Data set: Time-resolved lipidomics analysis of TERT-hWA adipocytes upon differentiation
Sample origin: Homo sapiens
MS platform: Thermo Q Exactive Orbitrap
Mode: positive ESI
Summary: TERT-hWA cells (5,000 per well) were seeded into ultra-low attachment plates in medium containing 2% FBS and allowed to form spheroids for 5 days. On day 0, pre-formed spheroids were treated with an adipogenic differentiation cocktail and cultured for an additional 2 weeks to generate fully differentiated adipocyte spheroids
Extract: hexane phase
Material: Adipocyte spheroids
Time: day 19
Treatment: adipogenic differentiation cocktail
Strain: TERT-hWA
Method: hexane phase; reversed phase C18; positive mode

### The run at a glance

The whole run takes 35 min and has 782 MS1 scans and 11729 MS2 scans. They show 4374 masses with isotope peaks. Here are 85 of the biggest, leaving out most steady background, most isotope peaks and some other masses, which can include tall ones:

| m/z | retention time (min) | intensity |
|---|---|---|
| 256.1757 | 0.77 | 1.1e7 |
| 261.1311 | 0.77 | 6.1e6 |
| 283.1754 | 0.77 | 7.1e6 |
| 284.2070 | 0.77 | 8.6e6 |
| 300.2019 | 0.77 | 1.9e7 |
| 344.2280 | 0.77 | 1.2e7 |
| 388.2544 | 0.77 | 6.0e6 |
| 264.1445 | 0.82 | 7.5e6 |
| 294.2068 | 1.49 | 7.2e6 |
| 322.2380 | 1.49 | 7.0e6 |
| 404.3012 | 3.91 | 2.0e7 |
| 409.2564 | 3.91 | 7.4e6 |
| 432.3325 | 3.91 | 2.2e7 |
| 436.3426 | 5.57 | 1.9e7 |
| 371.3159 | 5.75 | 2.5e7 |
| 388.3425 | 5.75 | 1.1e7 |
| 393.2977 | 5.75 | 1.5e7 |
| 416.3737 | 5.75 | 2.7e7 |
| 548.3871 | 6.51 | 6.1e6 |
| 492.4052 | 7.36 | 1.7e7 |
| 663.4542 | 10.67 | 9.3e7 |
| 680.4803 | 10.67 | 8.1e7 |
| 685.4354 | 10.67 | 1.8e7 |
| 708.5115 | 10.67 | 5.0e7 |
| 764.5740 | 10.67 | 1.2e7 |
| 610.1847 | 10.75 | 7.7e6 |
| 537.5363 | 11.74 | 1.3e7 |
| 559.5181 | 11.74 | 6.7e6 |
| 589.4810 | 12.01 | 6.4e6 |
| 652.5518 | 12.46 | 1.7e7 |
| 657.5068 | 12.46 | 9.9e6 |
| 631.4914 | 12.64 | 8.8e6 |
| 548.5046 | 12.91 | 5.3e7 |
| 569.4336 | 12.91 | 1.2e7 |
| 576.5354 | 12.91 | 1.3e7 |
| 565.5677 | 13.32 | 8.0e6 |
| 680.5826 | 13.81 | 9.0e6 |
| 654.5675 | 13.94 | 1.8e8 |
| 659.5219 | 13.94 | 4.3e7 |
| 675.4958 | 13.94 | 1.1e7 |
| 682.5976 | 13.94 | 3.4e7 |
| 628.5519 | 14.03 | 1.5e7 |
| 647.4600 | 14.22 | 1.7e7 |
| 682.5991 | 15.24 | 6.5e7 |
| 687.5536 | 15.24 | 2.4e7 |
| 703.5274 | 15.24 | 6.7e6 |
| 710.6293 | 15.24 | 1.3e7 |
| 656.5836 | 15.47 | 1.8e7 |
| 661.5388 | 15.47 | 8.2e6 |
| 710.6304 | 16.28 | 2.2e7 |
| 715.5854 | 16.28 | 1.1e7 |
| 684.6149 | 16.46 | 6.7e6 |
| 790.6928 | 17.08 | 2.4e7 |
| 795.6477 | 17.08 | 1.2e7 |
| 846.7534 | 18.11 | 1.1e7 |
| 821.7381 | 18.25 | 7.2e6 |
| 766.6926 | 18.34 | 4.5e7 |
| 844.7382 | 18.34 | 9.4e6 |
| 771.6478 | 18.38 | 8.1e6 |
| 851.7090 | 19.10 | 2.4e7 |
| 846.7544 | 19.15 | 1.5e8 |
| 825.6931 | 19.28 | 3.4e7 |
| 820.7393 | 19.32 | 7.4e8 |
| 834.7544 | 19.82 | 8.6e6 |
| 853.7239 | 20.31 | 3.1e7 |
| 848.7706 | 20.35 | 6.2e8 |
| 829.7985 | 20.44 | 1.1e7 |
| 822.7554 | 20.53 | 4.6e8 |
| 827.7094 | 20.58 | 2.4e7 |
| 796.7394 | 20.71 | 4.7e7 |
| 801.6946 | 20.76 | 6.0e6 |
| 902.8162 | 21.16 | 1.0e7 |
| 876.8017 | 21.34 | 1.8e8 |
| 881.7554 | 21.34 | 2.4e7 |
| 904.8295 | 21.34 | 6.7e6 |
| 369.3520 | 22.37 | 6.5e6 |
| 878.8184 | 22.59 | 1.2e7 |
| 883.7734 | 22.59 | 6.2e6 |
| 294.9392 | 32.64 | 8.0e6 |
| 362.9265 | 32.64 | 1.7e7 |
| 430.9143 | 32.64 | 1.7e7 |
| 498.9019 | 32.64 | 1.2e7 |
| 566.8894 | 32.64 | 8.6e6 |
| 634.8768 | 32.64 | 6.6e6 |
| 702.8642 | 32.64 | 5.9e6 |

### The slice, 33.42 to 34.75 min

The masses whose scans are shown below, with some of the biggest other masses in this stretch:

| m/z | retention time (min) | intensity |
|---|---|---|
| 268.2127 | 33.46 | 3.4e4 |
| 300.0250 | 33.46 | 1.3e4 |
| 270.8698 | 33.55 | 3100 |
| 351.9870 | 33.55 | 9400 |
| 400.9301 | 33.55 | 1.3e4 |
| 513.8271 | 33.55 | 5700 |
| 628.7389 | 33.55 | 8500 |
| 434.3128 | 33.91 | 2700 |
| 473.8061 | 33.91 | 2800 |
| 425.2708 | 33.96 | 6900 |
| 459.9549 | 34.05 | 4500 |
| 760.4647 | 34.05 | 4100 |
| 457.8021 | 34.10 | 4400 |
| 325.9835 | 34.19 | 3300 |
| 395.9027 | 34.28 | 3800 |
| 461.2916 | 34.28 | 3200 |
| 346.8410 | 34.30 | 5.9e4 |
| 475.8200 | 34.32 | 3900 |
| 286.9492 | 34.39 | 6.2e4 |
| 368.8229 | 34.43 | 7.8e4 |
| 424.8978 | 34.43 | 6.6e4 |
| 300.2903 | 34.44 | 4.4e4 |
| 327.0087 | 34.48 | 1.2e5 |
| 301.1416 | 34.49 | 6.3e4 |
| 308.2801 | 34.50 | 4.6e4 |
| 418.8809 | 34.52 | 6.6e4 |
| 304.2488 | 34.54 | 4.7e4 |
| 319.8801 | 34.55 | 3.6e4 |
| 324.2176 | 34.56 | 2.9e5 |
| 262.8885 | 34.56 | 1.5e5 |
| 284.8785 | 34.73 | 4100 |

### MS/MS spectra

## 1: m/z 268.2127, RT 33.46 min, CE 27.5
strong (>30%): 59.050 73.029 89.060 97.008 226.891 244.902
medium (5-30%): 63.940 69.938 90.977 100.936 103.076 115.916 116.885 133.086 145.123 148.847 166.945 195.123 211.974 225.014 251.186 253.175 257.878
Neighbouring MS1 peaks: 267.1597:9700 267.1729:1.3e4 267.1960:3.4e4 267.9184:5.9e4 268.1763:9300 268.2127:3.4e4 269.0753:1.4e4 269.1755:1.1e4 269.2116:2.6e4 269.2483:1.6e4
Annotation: Best ion formula, uncertain: C12H30NO5+. This ion alone may not settle the call. Much of the strong signal is not assigned to this ion. The spectrum may be mixed.

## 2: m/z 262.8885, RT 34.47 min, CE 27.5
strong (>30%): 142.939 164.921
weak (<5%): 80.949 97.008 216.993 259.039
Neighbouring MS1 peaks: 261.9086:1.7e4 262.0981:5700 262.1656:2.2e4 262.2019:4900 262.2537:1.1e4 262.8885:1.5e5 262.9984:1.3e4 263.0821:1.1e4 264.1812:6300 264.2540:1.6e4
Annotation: Likely inorganic or metal-containing ion. Confidence 0.80.

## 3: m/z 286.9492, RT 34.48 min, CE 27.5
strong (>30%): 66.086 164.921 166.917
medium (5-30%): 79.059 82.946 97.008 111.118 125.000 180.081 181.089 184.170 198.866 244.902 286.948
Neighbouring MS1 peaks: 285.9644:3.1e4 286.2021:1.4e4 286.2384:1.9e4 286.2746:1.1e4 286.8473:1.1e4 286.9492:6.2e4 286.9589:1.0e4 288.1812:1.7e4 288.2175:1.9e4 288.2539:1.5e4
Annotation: Likely inorganic or metal-containing ion. This scan alone may not settle the call. Confidence 0.78. The spectrum may be mixed.

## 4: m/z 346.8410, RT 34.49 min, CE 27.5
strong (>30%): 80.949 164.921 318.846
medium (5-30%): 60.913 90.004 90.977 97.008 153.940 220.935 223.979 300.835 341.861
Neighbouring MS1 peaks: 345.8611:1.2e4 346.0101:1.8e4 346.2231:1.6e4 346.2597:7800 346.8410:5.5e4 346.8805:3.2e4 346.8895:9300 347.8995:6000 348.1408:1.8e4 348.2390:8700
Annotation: Likely inorganic or metal-containing ion. Confidence 0.80.

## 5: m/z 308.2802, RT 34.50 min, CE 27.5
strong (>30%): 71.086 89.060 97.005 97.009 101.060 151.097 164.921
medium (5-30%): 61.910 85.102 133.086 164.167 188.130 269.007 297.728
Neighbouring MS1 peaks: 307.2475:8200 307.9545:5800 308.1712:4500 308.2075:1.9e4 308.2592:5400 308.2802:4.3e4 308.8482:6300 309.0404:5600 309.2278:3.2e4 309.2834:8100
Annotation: C16H38NO4+; most likely C16H34O4 as [M+NH4]+. No structure assigned. Confidence 0.80. Class: Organooxygen compounds. The spectrum may be mixed.
Peaks: 71.086 C5H11+ | 85.102 C6H13+ | 101.060 C5H9O2+ | 151.097 C6H15O4+
Ranked candidates for C16H34O4 [M+NH4]+: 0.20 2-[2-(2-decoxyethoxy)ethoxy]ethanol, CCCCCCCCCCOCCOCCOCCO | 0.16 2-[2-(2-decan-2-yloxyethoxy)ethoxy]ethanol, CCCCCCCCC(C)OCCOCCOCCO | 0.03 2-[2-[2-(3-methylnonoxy)ethoxy]ethoxy]ethanol, CCCCCCC(C)CCOCCOCCOCCO | 0.03 2-[2-(2-decan-3-yloxyethoxy)ethoxy]ethanol, CCCCCCCC(CC)OCCOCCOCCO | 0.58 something else

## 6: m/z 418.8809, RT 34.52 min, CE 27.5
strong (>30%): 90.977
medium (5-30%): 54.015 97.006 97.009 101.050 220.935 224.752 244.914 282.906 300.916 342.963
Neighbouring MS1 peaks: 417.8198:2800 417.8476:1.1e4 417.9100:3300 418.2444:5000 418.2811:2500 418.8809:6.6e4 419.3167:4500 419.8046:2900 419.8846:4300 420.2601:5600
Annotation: Likely inorganic or metal-containing ion. Confidence 0.80.

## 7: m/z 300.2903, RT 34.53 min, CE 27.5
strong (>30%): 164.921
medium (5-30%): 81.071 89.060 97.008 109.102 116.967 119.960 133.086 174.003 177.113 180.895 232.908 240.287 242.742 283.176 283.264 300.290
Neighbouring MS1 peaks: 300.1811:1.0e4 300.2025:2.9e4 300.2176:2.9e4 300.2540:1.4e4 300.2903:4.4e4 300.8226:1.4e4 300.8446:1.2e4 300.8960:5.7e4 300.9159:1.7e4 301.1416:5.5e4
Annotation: Best ion formula, uncertain: C18H38NO2+. Much of the strong signal is not assigned to this ion. The spectrum may be mixed.

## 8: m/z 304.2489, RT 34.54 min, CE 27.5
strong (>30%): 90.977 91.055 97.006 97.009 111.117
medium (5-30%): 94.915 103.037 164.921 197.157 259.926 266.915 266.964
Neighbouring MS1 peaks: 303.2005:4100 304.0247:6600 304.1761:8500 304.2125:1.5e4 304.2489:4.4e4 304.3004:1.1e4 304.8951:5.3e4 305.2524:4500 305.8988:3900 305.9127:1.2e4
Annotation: Best ion formula, uncertain: C16H34NO4+. This scan alone may not settle the call. Much of the strong signal is not assigned to this ion. The spectrum may be mixed.

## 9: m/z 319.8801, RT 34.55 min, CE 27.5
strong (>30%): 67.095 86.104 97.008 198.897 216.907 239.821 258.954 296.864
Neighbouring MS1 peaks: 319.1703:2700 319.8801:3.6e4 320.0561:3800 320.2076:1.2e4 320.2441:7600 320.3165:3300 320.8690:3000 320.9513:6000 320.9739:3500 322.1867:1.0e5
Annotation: Likely inorganic or metal-containing ion. Confidence 0.80.

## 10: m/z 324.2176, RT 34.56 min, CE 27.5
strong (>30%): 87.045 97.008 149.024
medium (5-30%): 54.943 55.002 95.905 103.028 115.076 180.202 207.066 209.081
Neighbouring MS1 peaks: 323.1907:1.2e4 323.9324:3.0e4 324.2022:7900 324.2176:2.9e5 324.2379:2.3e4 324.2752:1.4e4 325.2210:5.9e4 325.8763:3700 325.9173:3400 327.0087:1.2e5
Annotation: Best ion formula, uncertain: C18H30NO4+. Confidence 0.71.
Peaks: 87.045 C4H7O2+ | 115.076 C6H11O2+ | 149.024 C8H5O3+

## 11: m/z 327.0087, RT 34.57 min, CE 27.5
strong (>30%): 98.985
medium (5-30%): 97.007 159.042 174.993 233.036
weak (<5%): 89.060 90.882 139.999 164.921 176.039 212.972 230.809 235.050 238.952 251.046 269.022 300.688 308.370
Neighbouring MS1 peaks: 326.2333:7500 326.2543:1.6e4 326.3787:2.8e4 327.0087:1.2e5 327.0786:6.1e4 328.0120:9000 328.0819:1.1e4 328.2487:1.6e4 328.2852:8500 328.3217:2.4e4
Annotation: Best ion formula, uncertain: C9H19Cl3O4P+.

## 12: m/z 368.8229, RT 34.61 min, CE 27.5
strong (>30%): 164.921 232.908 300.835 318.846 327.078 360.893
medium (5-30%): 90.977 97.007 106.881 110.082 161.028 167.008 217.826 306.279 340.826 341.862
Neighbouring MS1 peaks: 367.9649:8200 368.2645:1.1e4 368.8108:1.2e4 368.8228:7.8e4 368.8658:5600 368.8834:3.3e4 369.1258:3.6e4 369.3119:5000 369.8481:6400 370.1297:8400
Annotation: Likely inorganic or metal-containing ion. Confidence 0.80. The spectrum may be mixed.

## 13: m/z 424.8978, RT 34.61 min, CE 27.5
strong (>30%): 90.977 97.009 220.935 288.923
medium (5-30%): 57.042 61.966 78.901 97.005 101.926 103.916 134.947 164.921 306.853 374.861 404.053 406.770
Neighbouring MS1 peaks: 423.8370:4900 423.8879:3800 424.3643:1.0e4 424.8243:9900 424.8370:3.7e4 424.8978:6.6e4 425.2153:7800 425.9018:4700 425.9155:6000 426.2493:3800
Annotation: Likely inorganic or metal-containing ion. This scan alone may not settle the call. Confidence 0.78.

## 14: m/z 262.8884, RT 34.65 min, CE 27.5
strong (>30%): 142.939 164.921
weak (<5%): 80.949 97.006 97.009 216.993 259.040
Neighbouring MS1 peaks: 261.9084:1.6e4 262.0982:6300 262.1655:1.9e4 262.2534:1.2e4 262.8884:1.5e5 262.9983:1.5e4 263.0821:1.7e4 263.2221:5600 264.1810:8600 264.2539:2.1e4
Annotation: Likely inorganic or metal-containing ion. Confidence 0.80.

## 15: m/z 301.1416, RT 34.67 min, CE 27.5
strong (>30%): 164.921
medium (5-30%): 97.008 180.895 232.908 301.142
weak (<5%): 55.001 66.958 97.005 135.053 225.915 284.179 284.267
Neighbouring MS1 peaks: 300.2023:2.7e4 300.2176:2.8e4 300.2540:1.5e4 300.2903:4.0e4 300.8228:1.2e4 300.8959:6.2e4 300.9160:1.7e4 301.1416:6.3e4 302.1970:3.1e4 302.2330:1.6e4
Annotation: The ion is C16H22NaO4+. This ion alone may not settle the call. Much of the strong signal is not assigned to this ion. The spectrum may be mixed.

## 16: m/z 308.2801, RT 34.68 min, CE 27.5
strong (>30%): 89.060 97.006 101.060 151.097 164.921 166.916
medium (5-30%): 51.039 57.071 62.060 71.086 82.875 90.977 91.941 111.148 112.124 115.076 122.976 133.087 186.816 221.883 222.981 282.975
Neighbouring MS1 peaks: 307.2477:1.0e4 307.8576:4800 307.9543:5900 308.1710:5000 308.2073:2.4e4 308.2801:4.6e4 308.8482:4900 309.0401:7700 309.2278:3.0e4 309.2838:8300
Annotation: The ion is C16H38NO4+. Confidence 0.93. The spectrum may be mixed.
Peaks: 57.071 C4H9+ | 71.086 C5H11+ | 101.060 C5H9O2+ | 115.076 C6H11O2+ | 151.097 C6H15O4+

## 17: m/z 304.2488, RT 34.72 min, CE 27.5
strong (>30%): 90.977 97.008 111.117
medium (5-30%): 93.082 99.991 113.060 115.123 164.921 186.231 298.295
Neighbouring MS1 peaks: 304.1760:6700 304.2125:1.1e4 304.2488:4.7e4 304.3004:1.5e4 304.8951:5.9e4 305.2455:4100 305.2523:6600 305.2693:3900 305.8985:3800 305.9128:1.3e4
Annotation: Best ion formula, uncertain: C16H34NO4+. This scan alone may not settle the call. Much of the strong signal is not assigned to this ion. The spectrum may be mixed.

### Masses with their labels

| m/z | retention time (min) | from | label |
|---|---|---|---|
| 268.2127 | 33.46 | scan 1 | tentatively C12H30NO5+ (the spectrum may be mixed) |
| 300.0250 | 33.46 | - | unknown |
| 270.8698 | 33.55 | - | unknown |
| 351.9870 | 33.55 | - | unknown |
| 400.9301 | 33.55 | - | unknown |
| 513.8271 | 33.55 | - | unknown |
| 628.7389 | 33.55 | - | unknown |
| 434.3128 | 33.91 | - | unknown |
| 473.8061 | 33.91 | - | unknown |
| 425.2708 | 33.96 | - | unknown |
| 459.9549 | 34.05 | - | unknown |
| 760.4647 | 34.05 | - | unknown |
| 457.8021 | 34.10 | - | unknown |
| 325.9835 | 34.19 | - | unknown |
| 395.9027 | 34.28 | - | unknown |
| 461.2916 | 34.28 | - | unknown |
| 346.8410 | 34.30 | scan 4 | probably an inorganic or metal-containing ion |
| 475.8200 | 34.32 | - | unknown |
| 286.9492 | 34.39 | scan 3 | probably an inorganic or metal-containing ion |
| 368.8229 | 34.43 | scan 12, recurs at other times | probably an inorganic or metal-containing ion (perhaps background, or a peak's tail) |
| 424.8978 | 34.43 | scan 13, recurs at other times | probably an inorganic or metal-containing ion (perhaps background, or a peak's tail) |
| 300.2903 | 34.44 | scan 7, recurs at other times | tentatively C18H38NO2+ (the spectrum may be mixed) (perhaps background, or a peak's tail) |
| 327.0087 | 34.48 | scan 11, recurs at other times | tentatively C9H19Cl3O4P+ (perhaps background, or a peak's tail) |
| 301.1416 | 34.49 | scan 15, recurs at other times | probably C16H22NaO4+ (the spectrum may be mixed) (perhaps background, or a peak's tail) |
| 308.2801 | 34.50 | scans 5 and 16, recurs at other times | probably C16H34O4 [M+NH4]+ (the spectrum may be mixed) (perhaps background, or a peak's tail) |
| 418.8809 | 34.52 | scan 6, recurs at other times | probably an inorganic or metal-containing ion (perhaps background, or a peak's tail) |
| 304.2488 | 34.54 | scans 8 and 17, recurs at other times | tentatively C16H34NO4+ (the spectrum may be mixed) (perhaps background, or a peak's tail) |
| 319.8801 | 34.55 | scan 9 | probably an inorganic or metal-containing ion |
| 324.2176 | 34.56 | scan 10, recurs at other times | tentatively C18H30NO4+ (perhaps background, or a peak's tail) |
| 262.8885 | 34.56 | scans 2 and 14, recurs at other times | probably an inorganic or metal-containing ion (perhaps background, or a peak's tail) |
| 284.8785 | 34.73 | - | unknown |